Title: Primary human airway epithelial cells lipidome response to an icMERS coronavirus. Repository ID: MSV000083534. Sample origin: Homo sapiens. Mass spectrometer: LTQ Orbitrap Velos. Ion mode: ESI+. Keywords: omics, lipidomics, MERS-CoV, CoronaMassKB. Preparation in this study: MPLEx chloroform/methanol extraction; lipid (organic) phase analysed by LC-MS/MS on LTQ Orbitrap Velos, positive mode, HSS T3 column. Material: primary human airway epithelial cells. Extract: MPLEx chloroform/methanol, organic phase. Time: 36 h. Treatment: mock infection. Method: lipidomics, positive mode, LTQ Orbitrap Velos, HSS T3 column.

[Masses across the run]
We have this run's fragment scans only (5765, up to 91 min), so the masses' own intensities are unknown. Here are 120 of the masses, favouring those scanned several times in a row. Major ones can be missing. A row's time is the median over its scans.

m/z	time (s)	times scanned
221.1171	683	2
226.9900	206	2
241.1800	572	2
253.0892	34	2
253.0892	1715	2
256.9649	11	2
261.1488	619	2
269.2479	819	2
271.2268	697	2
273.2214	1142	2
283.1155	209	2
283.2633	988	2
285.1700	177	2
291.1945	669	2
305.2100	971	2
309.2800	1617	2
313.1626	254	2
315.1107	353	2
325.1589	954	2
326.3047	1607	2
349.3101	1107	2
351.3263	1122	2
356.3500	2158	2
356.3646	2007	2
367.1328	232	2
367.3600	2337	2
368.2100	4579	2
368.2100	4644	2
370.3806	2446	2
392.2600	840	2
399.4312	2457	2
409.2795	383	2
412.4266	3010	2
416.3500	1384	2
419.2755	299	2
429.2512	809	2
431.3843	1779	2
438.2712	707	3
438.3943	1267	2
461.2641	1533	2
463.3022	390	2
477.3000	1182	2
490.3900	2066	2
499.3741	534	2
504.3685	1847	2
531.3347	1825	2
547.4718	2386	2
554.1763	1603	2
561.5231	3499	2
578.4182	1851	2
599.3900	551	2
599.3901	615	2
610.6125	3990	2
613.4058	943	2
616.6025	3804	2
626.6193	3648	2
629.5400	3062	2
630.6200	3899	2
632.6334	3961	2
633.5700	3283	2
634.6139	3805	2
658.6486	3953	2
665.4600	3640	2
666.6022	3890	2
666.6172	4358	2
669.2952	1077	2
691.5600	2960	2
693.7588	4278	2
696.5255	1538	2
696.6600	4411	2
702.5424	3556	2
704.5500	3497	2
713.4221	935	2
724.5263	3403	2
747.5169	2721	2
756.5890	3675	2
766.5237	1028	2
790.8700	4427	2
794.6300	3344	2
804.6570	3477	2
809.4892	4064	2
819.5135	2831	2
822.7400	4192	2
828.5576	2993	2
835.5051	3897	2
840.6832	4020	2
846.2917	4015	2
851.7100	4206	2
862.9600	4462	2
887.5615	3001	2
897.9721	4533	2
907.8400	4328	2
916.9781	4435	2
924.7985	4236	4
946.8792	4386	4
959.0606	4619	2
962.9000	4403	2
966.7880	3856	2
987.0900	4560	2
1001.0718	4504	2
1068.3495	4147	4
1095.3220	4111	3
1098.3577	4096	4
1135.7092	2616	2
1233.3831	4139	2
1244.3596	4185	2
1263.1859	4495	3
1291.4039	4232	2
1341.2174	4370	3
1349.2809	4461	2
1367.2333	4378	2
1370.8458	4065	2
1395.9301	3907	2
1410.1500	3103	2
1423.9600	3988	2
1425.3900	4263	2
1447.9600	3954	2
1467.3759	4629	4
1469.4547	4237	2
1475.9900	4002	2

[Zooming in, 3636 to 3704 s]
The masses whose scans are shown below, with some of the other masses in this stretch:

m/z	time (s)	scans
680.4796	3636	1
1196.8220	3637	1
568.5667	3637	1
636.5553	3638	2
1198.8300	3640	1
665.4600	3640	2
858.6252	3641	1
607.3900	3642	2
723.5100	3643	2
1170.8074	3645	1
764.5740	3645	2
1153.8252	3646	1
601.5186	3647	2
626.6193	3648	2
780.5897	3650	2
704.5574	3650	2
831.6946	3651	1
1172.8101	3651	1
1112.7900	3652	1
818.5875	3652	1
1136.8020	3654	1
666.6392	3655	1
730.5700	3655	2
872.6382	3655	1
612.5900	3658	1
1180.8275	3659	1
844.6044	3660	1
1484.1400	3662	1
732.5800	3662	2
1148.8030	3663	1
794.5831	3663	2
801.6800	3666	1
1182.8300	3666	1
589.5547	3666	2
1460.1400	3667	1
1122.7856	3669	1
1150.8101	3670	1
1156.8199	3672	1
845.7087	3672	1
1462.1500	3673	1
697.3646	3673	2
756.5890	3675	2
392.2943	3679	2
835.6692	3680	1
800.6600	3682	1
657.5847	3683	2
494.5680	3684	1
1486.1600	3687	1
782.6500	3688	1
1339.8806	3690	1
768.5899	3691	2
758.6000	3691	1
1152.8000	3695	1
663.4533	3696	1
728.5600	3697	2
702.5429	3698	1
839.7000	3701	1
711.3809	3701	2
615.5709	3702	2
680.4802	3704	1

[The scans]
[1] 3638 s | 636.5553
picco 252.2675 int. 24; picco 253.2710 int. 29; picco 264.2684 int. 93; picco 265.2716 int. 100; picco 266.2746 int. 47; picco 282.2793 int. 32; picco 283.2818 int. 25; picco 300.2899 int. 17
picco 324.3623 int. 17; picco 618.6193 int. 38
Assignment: Tentative composition C37H75NNaO5+. Another ion of the same compound would help confirm this.

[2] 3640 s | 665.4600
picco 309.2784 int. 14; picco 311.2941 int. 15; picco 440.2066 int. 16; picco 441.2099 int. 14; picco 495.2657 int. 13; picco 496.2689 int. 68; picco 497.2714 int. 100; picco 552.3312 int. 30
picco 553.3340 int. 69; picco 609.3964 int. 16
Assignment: Tentative composition C42H64O4P+. The selected precursor is its M+2 isotope peak.

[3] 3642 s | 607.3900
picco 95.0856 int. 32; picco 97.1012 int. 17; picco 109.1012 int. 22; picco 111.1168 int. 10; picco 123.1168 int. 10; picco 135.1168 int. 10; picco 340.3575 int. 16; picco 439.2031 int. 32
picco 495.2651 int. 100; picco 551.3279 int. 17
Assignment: Ion C38H56O4P+, likely [M+H]+ of C38H55O4P; structure open.
Peaks: 95.0856: C7H11+; 97.1012: C7H13+; 109.1012: C8H13+; 111.1168: C8H15+; 123.1168: C9H15+; 135.1168: C10H15+; 439.2031: C26H32O4P+; 495.2651: C30H40O4P+; 551.3279: C34H48O4P+ (C4H8 lost)
Candidates for C38H55O4P [M+H]+, with the chance of each: CC(C)(C)c1ccc(OP(=O)(Oc2ccc(C(C)(C)C)cc2C(C)(C)C)Oc2ccc(C(C)(C)C)cc2C(C)(C)C)cc1 (in silico): 0.15; (2-tert-butylphenyl) bis(2,4-ditert-butylphenyl) phosphate, CC(C)(C)c1ccc(OP(=O)(Oc2ccccc2C(C)(C)C)Oc2ccc(C(C)(C)C)cc2C(C)(C)C)c(C(C)(C)C)c1: 0.06; not listed: 0.79

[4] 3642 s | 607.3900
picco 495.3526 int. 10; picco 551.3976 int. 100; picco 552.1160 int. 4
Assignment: Ion C38H56O4P+, likely [M+H]+ of C38H55O4P; structure open. A better scan would help confirm this.
Candidates for C38H55O4P [M+H]+, with the chance of each: CC(C)(C)c1ccc(OP(=O)(Oc2ccc(C(C)(C)C)cc2C(C)(C)C)Oc2ccc(C(C)(C)C)cc2C(C)(C)C)cc1 (in silico): 0.11; (2-tert-butylphenyl) bis(2,4-ditert-butylphenyl) phosphate, CC(C)(C)c1ccc(OP(=O)(Oc2ccccc2C(C)(C)C)Oc2ccc(C(C)(C)C)cc2C(C)(C)C)c(C(C)(C)C)c1: 0.05; not listed: 0.84

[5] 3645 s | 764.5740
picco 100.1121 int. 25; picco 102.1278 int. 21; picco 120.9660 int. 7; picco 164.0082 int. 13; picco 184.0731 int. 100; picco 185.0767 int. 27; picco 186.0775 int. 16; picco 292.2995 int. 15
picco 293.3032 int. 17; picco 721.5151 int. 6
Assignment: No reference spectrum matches. No formula scored well. By mass alone: 102.1278 C6H16N+, 100.1121 C6H14N+.

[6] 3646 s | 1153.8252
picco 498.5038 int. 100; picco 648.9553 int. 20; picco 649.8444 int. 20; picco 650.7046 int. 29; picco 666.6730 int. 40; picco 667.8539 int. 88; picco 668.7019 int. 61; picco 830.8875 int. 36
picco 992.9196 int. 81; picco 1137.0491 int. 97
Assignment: Tentative composition C60H117N2O18+. Another ion of the same compound would help confirm this.

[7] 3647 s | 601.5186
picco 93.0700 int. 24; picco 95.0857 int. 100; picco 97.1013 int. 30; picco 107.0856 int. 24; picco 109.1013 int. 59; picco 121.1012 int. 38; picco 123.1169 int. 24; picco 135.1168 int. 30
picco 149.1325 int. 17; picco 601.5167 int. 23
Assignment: Ion C39H69O4+, likely [M+H-H2O]+ of C39H70O5; structure open.
Peaks: 93.0700: C7H9+; 95.0857: C7H11+; 97.1013: C7H13+; 107.0856: C8H11+; 109.1013: C8H13+; 121.1012: C9H13+; 123.1169: C9H15+; 135.1168: C10H15+; 149.1325: C11H17+; 601.5167: C39H69O4+ (precursor)

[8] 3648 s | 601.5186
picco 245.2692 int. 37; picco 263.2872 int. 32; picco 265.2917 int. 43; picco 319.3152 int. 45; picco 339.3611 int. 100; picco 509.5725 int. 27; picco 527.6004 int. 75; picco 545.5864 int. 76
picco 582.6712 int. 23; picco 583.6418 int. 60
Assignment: Tentative composition C39H69O4+. A better scan would help confirm this. Much of the strong signal is not assigned to this ion.

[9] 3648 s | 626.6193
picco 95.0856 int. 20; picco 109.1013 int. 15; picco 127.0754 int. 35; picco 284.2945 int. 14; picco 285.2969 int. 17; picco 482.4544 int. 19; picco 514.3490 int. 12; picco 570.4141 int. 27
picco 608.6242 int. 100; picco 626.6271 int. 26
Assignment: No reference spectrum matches. No formula scored well. By mass alone: 109.1013 C8H13+, 95.0856 C7H11+.

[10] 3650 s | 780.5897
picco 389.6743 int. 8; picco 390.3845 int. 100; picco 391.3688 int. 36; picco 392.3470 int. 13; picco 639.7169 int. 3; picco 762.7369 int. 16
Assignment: Tentatively the lipid PE 40:3 (C45H84NO8P, [M+H-H2O]+).

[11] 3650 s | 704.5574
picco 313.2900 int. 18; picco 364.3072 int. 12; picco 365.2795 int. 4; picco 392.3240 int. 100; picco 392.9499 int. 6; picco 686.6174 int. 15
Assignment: Composition C39H79NO7P+; not identified further. A better scan would help confirm this.

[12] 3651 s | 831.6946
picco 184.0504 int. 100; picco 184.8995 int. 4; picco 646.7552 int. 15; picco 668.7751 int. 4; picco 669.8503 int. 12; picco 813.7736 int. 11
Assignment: Likely the lipid SM 42:1;O3 (C47H95N2O7P, [M+H]+). A better scan would help confirm this.

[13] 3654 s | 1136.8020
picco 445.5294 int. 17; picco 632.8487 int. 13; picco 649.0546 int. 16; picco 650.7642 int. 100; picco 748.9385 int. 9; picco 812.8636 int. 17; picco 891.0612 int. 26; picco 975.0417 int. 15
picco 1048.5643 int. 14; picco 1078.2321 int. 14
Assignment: Tentative composition C60H114NO18+. Another ion of the same compound would help confirm this.

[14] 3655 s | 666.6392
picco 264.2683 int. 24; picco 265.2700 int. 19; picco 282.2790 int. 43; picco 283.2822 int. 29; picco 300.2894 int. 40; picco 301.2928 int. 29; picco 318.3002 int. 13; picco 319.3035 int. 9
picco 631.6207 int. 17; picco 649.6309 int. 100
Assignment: Composition C42H84NO4+; not identified further.

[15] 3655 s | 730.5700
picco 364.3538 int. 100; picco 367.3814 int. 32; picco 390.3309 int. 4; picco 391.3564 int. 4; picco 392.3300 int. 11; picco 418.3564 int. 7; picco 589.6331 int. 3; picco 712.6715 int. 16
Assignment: Composition C41H81NO7P+; not identified further. A better scan would help confirm this.

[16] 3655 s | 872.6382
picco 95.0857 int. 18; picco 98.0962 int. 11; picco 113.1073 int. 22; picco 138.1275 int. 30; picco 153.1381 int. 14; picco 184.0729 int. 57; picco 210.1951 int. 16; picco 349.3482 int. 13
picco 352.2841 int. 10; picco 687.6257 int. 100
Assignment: PS 42:2, C48H90NO10P, [M+H]+; phosphatidylserine by its class-specific fragments. Only the total of carbons and double bonds is known.
Peaks: 95.0857: C7H11+; 98.0962: C6H12N+; 138.1275: C9H16N+; 349.3482: C24H45O+; 352.2841: C21H38NO3+

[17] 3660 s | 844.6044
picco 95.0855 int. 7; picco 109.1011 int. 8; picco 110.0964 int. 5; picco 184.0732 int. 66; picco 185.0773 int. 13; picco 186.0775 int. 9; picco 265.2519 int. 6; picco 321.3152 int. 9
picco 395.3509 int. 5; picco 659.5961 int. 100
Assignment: Fragments are those of a phosphatidylserine. Mass fits PS 40:2, C46H86NO10P, as [M+H]+.
Peaks: 95.0855: C7H11+; 109.1011: C8H13+; 110.0964: C7H12N+; 265.2519: C18H33O+; 321.3152: C22H41O+; 395.3509: C25H47O3+; 659.5961: C43H79O4+

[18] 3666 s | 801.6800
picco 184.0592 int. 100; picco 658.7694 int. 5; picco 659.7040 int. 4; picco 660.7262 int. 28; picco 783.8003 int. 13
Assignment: Tentative composition C46H94N2O6P+. A better scan would help confirm this.

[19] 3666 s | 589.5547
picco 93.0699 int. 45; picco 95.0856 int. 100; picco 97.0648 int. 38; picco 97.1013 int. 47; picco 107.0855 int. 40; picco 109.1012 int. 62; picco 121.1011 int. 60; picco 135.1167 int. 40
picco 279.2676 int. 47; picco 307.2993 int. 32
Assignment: Ion C39H73O3+, likely [M+H]+ of C39H72O3; structure open.
Peaks: 93.0699: C7H9+; 95.0856: C7H11+; 97.0648: C6H9O+; 97.1013: C7H13+; 107.0855: C8H11+; 109.1012: C8H13+; 121.1011: C9H13+; 135.1167: C10H15+; 279.2676: C19H35O+; 307.2993: C21H39O+

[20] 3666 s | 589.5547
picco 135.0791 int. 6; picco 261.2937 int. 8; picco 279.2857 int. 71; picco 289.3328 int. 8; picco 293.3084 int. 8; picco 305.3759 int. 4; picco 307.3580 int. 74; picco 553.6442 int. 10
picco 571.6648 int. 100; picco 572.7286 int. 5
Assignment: Composition C39H73O3+; not identified further. A better scan would help confirm this. Much of the strong signal is not assigned to this ion.

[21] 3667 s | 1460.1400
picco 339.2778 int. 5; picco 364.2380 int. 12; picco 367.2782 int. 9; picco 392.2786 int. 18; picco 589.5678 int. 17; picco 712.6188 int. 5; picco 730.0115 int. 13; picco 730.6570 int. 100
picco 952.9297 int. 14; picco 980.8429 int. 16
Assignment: Tentative composition C82H161N2O14P2+. Another ion of the same compound would help confirm this. Much of the strong signal is not assigned to this ion.

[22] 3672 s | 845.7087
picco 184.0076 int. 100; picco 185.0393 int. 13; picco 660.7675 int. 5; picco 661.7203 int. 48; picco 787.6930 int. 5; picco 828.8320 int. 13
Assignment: Tentative composition C48H98N2O7P+. A better scan would help confirm this.
Peaks: 661.7203: C46H93O+; 787.6930: C47H96O6P+ (CH2N2O lost)

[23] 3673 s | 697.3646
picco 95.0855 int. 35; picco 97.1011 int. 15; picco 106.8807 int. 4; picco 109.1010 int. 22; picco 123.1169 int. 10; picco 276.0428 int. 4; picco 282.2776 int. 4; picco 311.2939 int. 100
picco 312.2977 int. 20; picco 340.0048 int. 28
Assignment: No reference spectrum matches. No formula scored well. By mass alone: 123.1169 C9H15+, 109.1010 C8H13+, 97.1011 C7H13+, 95.0855 C7H11+.

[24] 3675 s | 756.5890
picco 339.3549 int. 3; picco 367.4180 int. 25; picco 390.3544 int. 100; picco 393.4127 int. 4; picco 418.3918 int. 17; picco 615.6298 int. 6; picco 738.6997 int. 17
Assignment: Composition C43H83NO7P+; not identified further. A better scan would help confirm this.

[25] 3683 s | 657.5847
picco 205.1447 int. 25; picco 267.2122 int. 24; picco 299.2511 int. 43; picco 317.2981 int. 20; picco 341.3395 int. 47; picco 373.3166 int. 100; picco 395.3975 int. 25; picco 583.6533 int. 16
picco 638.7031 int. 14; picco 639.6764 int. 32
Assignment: Composition C43H77O4+; not identified further. A better scan would help confirm this.

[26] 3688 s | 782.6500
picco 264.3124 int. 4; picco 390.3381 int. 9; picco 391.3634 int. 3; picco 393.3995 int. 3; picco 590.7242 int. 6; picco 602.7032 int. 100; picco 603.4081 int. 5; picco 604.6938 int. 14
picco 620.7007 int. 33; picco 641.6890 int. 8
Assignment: Composition C46H88NO8+; not identified further. A better scan would help confirm this. Much of the strong signal is not assigned to this ion.

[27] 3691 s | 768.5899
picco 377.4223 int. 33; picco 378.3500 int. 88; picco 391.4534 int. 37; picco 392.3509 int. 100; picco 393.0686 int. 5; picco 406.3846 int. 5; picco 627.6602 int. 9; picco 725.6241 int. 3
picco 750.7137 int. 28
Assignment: Likely the lipid PC 36:2 (C44H84NO8P, [M+H-H2O]+).
Peaks: 392.3509: C25H46NO2+

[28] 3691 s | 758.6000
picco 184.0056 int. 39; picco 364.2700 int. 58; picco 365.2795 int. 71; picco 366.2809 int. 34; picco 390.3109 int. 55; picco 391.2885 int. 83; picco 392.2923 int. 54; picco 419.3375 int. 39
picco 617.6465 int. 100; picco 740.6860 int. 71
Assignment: Tentative composition C43H85NO7P+. A better scan would help confirm this.
Peaks: 365.2795: C19H42O4P+; 390.3109: C21H45NO3P+; 391.2885: C27H37NO+•

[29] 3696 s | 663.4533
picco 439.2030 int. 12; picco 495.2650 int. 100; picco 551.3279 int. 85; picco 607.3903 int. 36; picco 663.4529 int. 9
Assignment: [M+H]+ of C42H63O4P, probably Tris(2,4-di-tert-butylphenyl)phosphate, CC(C)(C)c1ccc(OP(=O)(Oc2ccc(C(C)(C)C)cc2C(C)(C)C)Oc2ccc(C(C)(C)C)cc2C(C)(C)C)c(C(C)(C)C)c1. Class: Organic phosphoric acids and derivatives.
Peaks: 439.2030: C26H32O4P+; 495.2650: C30H40O4P+; 551.3279: C34H48O4P+; 607.3903: C38H56O4P+ (C4H8 lost); 663.4529: C42H64O4P+ (precursor)
Candidates for C42H63O4P [M+H]+, with the chance of each: Tris(2,4-di-tert-butylphenyl)phosphate, CC(C)(C)c1ccc(OP(=O)(Oc2ccc(C(C)(C)C)cc2C(C)(C)C)Oc2ccc(C(C)(C)C)cc2C(C)(C)C)c(C(C)(C)C)c1: 0.80; tris(3,5-ditert-butylphenyl) phosphate, CC(C)(C)c1cc(OP(=O)(Oc2cc(C(C)(C)C)cc(C(C)(C)C)c2)Oc2cc(C(C)(C)C)cc(C(C)(C)C)c2)cc(C(C)(C)C)c1: 0.04; not listed: 0.16

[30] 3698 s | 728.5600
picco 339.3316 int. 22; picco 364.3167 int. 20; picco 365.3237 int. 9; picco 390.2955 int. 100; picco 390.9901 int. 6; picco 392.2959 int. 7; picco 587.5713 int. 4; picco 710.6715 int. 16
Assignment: Composition C41H79NO7P+; not identified further. A better scan would help confirm this.

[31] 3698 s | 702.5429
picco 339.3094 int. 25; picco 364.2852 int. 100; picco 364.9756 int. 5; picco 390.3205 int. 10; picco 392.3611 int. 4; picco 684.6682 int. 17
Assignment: Ion C39H77NO7P+, likely [M+H]+ of C39H76NO7P; structure open. A better scan would help confirm this.
Peaks: 364.2852: C22H38NO3+

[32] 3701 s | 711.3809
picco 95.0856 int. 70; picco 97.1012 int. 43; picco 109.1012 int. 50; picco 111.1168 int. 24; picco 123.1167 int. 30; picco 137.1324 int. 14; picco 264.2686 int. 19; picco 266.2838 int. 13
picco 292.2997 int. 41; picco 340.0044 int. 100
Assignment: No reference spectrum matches. No formula scored well. By mass alone: 137.1324 C10H17+, 123.1167 C9H15+, 111.1168 C8H15+, 109.1012 C8H13+, 97.1012 C7H13+, 95.0856 C7H11+.

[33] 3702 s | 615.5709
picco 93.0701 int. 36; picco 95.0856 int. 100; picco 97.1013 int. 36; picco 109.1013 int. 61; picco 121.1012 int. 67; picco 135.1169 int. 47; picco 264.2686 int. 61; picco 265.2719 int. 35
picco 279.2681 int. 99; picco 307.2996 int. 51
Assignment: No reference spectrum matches. Ranked ion formulas (unconfirmed): C36H75N2O5+, score 0.61. Top candidate: [M+H]+ of C36H74N2O5. If C36H75N2O5+: fragments: 307.2996 C21H39O+, 279.2681 C19H35O+, 264.2686 C18H34N+, 135.1169 C10H15+, 121.1012 C9H13+, 109.1013 C8H13+, 97.1013 C7H13+, 95.0856 C7H11+, 93.0701 C7H9+.

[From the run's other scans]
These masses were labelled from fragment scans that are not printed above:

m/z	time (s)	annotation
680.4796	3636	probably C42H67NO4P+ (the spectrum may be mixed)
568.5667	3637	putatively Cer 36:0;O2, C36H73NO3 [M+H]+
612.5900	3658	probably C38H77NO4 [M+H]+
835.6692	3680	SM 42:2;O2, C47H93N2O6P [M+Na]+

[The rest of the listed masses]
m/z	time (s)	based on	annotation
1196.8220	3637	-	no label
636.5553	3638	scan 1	tentatively C37H75NNaO5+
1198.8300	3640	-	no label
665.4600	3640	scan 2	perhaps an isotope peak of C42H64O4P+
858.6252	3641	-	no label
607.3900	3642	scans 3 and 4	probably C38H55O4P [M+H]+
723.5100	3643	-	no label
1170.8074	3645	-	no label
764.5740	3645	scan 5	no label
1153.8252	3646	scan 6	tentatively C60H117N2O18+
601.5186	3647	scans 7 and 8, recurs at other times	probably C39H70O5 [M+H-H2O]+ (perhaps background, or a peak's tail)
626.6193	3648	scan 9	no label
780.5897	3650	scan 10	tentatively PE 40:3, C45H84NO8P [M+H-H2O]+
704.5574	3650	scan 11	probably C39H79NO7P+
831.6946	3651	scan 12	likely SM 42:1;O3, C47H95N2O7P [M+H]+
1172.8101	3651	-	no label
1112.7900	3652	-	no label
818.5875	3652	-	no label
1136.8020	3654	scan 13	tentatively C60H114NO18+
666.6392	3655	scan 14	probably C42H84NO4+
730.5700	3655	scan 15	probably C41H81NO7P+
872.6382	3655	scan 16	PS 42:2, C48H90NO10P [M+H]+
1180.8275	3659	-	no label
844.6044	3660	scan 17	PS 40:2, C46H86NO10P [M+H]+
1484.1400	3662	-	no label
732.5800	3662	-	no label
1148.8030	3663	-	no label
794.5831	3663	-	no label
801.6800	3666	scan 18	tentatively C46H94N2O6P+
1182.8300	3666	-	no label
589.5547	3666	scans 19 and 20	probably C39H72O3 [M+H]+
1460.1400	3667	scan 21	tentatively C82H161N2O14P2+ (the spectrum may be mixed)
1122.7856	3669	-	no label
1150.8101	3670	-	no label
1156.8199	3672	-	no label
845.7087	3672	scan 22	tentatively C48H98N2O7P+
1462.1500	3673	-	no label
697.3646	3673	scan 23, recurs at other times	no label (perhaps background, or a peak's tail)
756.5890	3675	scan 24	probably C43H83NO7P+
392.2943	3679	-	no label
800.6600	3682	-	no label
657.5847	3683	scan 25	probably C43H77O4+
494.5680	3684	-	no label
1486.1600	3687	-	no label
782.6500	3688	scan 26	probably C46H88NO8+ (the spectrum may be mixed)
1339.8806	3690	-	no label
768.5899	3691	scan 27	likely PC 36:2, C44H84NO8P [M+H-H2O]+
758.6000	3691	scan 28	tentatively C43H85NO7P+
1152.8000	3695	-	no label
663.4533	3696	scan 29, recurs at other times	likely Tris(2,4-di-tert-butylphenyl)phosphate, C42H63O4P [M+H]+, usually a lab contaminant (perhaps background, or a peak's tail)
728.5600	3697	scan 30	probably C41H79NO7P+
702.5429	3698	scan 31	probably C39H76NO7P [M+H]+
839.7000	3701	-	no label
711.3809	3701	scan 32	no label
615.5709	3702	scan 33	no label
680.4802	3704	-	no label